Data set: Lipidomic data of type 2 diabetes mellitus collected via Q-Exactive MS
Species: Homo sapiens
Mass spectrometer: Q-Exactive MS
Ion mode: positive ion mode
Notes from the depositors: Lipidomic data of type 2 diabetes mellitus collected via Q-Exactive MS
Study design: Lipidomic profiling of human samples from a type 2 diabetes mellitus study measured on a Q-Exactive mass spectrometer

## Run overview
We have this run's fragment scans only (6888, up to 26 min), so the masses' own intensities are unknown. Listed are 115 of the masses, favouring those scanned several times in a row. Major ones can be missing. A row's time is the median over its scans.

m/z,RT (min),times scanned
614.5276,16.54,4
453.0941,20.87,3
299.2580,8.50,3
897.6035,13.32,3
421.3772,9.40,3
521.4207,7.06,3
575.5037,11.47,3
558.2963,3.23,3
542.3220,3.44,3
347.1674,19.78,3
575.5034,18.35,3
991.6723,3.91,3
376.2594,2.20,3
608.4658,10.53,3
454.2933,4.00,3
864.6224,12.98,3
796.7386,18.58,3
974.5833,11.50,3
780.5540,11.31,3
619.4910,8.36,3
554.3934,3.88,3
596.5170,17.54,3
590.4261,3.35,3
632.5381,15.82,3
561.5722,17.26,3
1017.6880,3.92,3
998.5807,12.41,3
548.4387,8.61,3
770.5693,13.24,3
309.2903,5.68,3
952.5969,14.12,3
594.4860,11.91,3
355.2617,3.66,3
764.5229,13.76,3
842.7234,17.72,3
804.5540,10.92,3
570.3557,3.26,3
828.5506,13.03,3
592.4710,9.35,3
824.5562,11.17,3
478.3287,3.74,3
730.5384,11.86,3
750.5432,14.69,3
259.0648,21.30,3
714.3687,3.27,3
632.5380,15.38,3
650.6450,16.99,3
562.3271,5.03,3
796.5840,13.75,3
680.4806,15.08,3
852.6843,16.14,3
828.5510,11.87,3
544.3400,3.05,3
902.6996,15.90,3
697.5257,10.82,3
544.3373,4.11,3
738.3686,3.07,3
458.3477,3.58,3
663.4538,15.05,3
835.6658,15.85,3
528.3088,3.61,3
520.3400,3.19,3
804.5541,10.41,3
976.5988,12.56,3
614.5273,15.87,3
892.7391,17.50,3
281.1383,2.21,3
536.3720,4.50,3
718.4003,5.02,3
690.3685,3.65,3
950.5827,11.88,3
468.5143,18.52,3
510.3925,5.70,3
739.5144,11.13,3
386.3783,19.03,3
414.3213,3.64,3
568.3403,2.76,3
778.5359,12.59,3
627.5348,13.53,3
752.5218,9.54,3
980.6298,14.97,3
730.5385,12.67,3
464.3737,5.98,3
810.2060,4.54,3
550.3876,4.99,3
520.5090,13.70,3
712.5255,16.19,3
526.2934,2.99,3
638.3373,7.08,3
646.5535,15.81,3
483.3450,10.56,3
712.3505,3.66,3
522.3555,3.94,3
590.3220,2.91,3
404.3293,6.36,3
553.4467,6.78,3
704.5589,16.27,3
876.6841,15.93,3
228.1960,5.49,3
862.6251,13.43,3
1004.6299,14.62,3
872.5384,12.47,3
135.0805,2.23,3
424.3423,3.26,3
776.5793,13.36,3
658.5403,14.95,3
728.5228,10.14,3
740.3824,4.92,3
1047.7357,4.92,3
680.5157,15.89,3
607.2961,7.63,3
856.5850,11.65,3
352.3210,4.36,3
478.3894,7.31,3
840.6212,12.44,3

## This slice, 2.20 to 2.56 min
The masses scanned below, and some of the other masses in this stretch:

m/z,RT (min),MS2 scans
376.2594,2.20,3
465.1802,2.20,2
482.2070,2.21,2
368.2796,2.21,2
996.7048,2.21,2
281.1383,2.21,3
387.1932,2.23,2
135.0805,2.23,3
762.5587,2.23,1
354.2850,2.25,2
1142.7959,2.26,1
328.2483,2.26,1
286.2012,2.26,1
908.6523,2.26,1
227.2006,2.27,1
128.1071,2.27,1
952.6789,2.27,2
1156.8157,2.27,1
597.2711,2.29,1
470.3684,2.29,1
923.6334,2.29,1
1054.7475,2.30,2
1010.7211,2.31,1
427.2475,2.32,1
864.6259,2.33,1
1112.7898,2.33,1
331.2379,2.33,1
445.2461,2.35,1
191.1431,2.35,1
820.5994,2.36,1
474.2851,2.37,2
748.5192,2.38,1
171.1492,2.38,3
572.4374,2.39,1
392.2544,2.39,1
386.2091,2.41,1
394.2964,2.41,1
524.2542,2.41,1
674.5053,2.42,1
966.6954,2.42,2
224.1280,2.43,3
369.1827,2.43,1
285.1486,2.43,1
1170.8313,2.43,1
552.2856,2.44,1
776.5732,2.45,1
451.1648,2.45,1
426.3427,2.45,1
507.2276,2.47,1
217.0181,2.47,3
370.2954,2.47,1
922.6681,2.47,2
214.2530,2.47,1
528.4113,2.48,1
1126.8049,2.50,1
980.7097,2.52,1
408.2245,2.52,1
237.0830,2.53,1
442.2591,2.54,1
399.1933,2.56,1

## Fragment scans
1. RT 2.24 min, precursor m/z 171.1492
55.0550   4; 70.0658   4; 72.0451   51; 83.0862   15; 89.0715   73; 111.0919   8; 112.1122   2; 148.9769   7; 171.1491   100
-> Ion C9H19N2O+, likely [M+H]+ of C9H18N2O; structure open. Estimated probability 0.92.
Chance of each structure for C9H18N2O [M+H]+: 3-Cyclohexyl-1,1-dimethylurea, CN(C)C(=O)NC1CCCCC1: 0.28 | none of these: 0.72
Annotated peaks: 171.1491: precursor | 111.0919: C6H11N2+ | 89.0715: C3H9N2O+ | 83.0862: C6H11+ | 72.0451: C3H6NO+ | 70.0658: C4H8N+ | 55.0550: C4H7+

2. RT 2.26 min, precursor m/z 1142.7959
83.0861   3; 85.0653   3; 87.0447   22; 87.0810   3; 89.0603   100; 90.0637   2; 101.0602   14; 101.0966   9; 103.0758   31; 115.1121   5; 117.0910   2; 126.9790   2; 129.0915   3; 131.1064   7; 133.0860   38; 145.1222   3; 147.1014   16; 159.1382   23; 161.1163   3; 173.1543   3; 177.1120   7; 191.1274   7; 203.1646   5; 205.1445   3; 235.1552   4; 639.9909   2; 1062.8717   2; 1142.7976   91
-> Small ions: 159.1382 C9H19O2+, 133.0860 C6H13O3+, 103.0758 C5H11O2+, 101.0966 C6H13O+, 101.0602 C5H9O2+, 89.0603 C4H9O2+, 87.0447 C4H7O2+.

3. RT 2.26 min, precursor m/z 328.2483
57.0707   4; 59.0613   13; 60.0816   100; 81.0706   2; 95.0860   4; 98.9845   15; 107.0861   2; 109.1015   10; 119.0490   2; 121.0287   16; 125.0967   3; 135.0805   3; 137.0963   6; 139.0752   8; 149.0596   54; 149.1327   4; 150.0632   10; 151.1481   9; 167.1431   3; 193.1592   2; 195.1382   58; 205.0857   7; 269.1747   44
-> Best ion formula, uncertain: C18H34NO4+. Estimated probability 0.71.
Annotated peaks: 195.1382: C12H19O2+ | 151.1481: C11H19+ | 149.0596: C9H9O2+ | 139.0752: C8H11O2+ | 137.0963: C9H13O+ | 121.0287: C7H5O2+ | 109.1015: C8H13+ | 60.0816: C3H10N+

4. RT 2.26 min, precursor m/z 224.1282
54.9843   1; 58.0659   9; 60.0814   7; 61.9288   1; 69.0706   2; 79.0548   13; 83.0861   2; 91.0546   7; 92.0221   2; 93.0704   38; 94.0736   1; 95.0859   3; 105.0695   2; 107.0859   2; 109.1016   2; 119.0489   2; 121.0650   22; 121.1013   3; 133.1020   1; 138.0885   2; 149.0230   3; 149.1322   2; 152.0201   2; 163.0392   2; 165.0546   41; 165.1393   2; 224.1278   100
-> The ion is C12H18NO3+. Estimated probability 1.00.
Chance of each structure for C12H18NO3 [M]+: tyrosine betaine, C[N+](C)(C)C(Cc1ccc(O)cc1)C(=O)O: 0.10 | C[N+](C)(C)CC(OC(=O)O)c1ccccc1 (in silico): 0.05 | none of these: 0.85
Annotated peaks: 224.1278: precursor | 165.0546: C9H9O3+ | 149.1322: C11H17+ | 121.1013: C9H13+ | 121.0650: C8H9O+ | 119.0489: C8H7O+ | 109.1016: C8H13+ | 107.0859: C8H11+ | 95.0859: C7H11+ | 93.0704: C7H9+ | 91.0546: C7H7+ | 79.0548: C6H7+ | 60.0814: C3H10N+ | 58.0659: C3H8N+

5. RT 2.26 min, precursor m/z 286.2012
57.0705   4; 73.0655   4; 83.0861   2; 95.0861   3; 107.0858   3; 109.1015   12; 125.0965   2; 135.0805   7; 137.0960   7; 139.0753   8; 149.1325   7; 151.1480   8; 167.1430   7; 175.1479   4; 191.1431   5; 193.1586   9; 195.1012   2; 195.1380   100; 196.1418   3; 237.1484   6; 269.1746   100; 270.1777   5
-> Ion C15H28NO4+, likely [M+NH4]+ of C15H24O4; structure open. Estimated probability 0.99.
Annotated peaks: 195.1380: C12H19O2+ | 193.1586: C13H21O+ | 191.1431: C13H19O+ | 167.1430: C11H19O+ | 151.1480: C11H19+ | 149.1325: C11H17+ | 139.0753: C8H11O2+ | 137.0960: C9H13O+ | 135.0805: C9H11O+ | 109.1015: C8H13+

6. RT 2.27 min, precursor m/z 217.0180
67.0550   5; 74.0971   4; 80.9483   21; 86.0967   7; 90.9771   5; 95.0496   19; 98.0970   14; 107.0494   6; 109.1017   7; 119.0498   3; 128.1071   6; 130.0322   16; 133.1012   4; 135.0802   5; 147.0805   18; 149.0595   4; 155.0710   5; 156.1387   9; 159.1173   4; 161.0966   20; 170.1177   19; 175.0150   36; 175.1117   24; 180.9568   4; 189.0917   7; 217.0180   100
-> Small ions: 107.0494 C7H7O+, 95.0496 C6H7O+, 67.0550 C5H7+.

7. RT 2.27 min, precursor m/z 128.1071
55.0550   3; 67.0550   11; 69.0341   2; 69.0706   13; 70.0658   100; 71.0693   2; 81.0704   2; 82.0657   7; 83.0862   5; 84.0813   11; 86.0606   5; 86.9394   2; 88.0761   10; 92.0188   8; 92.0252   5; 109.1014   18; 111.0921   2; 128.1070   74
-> The ion is C7H14NO+. Estimated probability 0.99.
Annotated peaks: 128.1070: precursor | 88.0761: C4H10NO+ | 86.0606: C4H8NO+ | 84.0813: C5H10N+ | 83.0862: C6H11+ | 82.0657: C5H8N+ | 70.0658: C4H8N+ | 69.0706: C5H9+ | 67.0550: C5H7+

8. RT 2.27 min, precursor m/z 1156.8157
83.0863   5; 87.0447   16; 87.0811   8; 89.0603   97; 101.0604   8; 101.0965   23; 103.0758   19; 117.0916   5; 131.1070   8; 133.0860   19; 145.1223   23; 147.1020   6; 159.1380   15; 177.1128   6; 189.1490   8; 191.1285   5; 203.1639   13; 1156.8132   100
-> Small ions: 147.1020 C7H15O3+, 133.0860 C6H13O3+, 131.1070 C7H15O2+, 117.0916 C6H13O2+, 103.0758 C5H11O2+, 101.0965 C6H13O+, 101.0604 C5H9O2+, 89.0603 C4H9O2+, 87.0811 C5H11O+, 87.0447 C4H7O2+, 83.0863 C6H11+.

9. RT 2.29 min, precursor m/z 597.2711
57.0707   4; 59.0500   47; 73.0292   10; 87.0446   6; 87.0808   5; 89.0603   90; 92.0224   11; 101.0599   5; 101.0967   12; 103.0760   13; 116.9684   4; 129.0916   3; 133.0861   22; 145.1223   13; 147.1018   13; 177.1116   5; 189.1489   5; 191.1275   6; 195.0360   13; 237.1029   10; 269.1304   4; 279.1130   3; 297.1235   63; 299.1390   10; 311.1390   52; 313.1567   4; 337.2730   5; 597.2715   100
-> Ion C34H37N4O6+, likely [M+H]+ of C34H36N4O6; structure open. A better scan would help confirm this. Estimated probability 0.84.
Annotated peaks: 597.2715: precursor | 313.1567: C18H21N2O3+ | 297.1235: C17H17N2O3+ | 269.1304: C16H17N2O2+ | 237.1029: C15H13N2O+ | 189.1489: C10H21O3+ | 147.1018: C7H15O3+ | 145.1223: C8H17O2+ | 103.0760: C5H11O2+ | 101.0967: C6H13O+ | 101.0599: C5H9O2+ | 87.0808: C5H11O+ | 87.0446: C4H7O2+ | 73.0292: C3H5O2+ | 59.0500: C3H7O+ | 57.0707: C4H9+

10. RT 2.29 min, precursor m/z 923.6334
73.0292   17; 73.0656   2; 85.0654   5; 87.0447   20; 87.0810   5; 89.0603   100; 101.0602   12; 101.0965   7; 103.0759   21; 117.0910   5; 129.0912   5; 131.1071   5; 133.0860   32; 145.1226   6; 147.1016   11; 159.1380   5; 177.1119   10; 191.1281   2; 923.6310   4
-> Small ions: 145.1226 C8H17O2+, 133.0860 C6H13O3+, 103.0759 C5H11O2+, 101.0965 C6H13O+, 101.0602 C5H9O2+, 89.0603 C4H9O2+, 87.0447 C4H7O2+, 85.0654 C5H9O+, 73.0292 C3H5O2+.

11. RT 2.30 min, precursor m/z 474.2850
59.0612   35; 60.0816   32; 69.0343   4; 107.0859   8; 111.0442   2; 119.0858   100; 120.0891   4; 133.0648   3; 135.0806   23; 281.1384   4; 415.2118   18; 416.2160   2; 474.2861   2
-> Small ions: 135.0806 C9H11O+, 119.0858 C9H11+, 107.0859 C8H11+.

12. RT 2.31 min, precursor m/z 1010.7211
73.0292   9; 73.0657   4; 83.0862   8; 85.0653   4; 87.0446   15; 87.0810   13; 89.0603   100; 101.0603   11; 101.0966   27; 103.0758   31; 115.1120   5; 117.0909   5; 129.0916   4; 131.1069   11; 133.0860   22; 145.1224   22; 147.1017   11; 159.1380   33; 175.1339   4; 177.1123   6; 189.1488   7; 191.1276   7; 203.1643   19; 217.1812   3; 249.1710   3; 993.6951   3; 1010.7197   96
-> Small ions: 147.1017 C7H15O3+, 145.1224 C8H17O2+, 133.0860 C6H13O3+, 131.1069 C7H15O2+, 115.1120 C7H15O+, 103.0758 C5H11O2+, 101.0966 C6H13O+, 101.0603 C5H9O2+, 89.0603 C4H9O2+, 87.0810 C5H11O+, 87.0446 C4H7O2+, 83.0862 C6H11+, 73.0292 C3H5O2+.

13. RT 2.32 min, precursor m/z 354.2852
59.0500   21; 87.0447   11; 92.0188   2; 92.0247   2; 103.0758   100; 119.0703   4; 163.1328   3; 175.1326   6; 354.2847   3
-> Ion C17H40NO6+, likely [M+NH4]+ of C17H36O6; structure open. Estimated probability 0.94.
Chance of each structure for C17H36O6 [M+NH4]+: CCCCOCCOCCOCOCCOCCOCCCC: 0.42 | none of these: 0.58
Annotated peaks: 354.2847: precursor | 175.1326: C9H19O3+ | 103.0758: C5H11O2+ | 87.0447: C4H7O2+ | 59.0500: C3H7O+

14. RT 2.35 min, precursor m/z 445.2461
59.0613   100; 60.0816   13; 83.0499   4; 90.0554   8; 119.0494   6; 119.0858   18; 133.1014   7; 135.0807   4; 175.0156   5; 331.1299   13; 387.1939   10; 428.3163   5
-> Small ions: 133.1014 C10H13+, 119.0858 C9H11+, 90.0554 C3H8NO2+.

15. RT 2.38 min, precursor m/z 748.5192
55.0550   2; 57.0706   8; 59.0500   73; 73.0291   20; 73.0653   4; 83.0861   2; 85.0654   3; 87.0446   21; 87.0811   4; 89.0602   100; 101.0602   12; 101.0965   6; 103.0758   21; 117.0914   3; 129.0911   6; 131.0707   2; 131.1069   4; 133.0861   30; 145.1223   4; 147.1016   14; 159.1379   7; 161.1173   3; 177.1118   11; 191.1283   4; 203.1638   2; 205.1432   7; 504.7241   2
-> Small ions: 133.0861 C6H13O3+, 129.0911 C7H13O2+, 103.0758 C5H11O2+, 101.0965 C6H13O+, 101.0602 C5H9O2+, 89.0602 C4H9O2+, 87.0446 C4H7O2+, 73.0291 C3H5O2+, 57.0706 C4H9+.

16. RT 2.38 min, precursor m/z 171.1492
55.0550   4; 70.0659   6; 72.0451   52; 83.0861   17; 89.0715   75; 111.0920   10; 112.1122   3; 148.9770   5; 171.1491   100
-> Ion C9H19N2O+, likely [M+H]+ of C9H18N2O; structure open. Estimated probability 0.92.
Chance of each structure for C9H18N2O [M+H]+: 3-Cyclohexyl-1,1-dimethylurea, CN(C)C(=O)NC1CCCCC1: 0.28 | none of these: 0.72
Annotated peaks: 171.1491: precursor | 112.1122: C7H14N+ | 111.0920: C6H11N2+ | 89.0715: C3H9N2O+ | 83.0861: C6H11+ | 72.0451: C3H6NO+ | 70.0659: C4H8N+ | 55.0550: C4H7+

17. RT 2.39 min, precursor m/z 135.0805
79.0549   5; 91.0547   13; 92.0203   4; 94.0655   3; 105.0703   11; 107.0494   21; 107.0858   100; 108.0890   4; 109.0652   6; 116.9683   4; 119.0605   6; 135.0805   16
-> The ion is C9H11O+. Estimated probability 1.00.
Annotated peaks: 135.0805: precursor | 109.0652: C7H9O+ | 107.0858: C8H11+ | 107.0494: C7H7O+ | 105.0703: C8H9+ | 91.0547: C7H7+ | 79.0549: C6H7+

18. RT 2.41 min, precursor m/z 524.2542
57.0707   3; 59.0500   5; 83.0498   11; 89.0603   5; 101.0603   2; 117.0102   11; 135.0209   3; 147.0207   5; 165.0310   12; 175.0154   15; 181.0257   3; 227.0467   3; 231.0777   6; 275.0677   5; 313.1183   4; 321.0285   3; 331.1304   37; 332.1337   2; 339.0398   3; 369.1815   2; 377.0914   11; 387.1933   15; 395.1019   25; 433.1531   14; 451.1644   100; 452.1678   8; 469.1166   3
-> Small ions: 89.0603 C4H9O2+, 83.0498 C5H7O+.

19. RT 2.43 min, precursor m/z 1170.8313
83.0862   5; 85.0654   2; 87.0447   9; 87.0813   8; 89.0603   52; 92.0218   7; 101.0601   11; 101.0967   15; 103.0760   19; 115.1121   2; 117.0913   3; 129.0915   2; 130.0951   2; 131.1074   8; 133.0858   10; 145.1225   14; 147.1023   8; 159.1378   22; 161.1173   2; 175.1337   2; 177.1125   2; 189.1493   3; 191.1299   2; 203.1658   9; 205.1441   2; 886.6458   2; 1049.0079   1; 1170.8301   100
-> Small ions: 147.1023 C7H15O3+, 145.1225 C8H17O2+, 131.1074 C7H15O2+, 117.0913 C6H13O2+, 103.0760 C5H11O2+, 101.0967 C6H13O+, 101.0601 C5H9O2+, 89.0603 C4H9O2+, 87.0813 C5H11O+, 87.0447 C4H7O2+, 83.0862 C6H11+.

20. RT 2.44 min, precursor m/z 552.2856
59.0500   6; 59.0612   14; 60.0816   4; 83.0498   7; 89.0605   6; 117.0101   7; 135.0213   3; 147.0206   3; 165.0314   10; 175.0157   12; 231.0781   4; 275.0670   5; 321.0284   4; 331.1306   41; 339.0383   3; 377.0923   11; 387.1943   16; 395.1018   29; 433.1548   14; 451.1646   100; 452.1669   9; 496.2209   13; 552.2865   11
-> Small ions: 89.0605 C4H9O2+, 83.0498 C5H7O+.

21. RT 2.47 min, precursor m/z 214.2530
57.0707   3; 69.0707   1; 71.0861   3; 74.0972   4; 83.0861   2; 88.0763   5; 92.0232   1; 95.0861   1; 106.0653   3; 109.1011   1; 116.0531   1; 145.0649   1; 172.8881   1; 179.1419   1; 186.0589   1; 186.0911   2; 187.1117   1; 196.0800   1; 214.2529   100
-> The ion is C14H32N+.

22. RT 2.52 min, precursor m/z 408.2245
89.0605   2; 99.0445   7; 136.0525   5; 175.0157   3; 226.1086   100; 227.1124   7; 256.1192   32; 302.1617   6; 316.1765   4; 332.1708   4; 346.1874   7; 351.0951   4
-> Small ions: 99.0445 C5H7O2+.

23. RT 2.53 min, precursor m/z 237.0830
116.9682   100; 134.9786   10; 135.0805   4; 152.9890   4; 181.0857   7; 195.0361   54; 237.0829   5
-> Reads as inorganic or metal-containing ion. Estimated probability 0.93.

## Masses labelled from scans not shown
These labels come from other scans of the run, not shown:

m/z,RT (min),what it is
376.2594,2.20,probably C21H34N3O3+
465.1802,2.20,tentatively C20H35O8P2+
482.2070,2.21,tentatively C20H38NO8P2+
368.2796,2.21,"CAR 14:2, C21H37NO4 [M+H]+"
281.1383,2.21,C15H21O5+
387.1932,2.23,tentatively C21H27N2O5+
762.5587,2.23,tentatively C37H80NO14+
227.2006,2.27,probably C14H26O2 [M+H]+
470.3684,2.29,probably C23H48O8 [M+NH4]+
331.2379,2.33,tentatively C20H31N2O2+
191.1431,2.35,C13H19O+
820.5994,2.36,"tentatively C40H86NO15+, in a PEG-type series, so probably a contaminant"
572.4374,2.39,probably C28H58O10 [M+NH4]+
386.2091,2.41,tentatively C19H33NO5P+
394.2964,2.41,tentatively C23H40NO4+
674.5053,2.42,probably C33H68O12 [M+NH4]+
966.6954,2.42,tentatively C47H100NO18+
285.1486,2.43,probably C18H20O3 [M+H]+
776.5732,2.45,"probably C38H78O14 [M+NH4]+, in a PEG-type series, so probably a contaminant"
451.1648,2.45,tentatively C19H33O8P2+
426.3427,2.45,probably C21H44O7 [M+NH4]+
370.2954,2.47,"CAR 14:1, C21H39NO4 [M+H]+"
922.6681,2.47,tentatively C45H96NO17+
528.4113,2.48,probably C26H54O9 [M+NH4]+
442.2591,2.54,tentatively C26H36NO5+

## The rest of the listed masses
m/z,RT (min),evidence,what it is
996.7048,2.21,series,"probably an ethoxylated polymer, in a series 44.026 Da apart in neutral mass"
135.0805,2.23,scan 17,C9H11O+
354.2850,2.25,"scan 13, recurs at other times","probably C17H36O6 [M+NH4]+ (perhaps background, or a peak's tail)"
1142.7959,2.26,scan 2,not assigned
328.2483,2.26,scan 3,tentatively C18H34NO4+
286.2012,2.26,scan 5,probably C15H24O4 [M+NH4]+
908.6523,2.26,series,"probably an ethoxylated polymer, in a series 44.026 Da apart in neutral mass"
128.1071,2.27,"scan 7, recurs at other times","C7H14NO+ (perhaps background, or a peak's tail)"
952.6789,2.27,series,"probably an ethoxylated polymer, in a series 44.026 Da apart in neutral mass"
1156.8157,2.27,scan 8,not assigned
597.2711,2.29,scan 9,probably C34H36N4O6 [M+H]+
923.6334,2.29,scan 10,not assigned
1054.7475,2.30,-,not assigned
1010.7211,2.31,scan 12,not assigned
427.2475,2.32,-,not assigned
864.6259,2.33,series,"probably an ethoxylated polymer, in a series 44.026 Da apart in neutral mass"
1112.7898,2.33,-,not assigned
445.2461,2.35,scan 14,not assigned
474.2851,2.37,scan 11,not assigned
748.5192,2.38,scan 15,not assigned
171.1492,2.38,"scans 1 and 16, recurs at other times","probably C9H18N2O [M+H]+ (perhaps background, or a peak's tail)"
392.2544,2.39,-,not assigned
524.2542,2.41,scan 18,not assigned
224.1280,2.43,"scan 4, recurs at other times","C12H18NO3+ (perhaps background, or a peak's tail)"
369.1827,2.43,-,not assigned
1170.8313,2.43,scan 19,not assigned
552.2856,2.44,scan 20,not assigned
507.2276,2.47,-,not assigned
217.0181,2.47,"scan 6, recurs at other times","not assigned (perhaps background, or a peak's tail)"
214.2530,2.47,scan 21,probably C14H32N+
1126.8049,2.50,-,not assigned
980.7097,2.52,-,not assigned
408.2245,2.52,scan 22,not assigned
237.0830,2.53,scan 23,probably an inorganic or metal-containing ion
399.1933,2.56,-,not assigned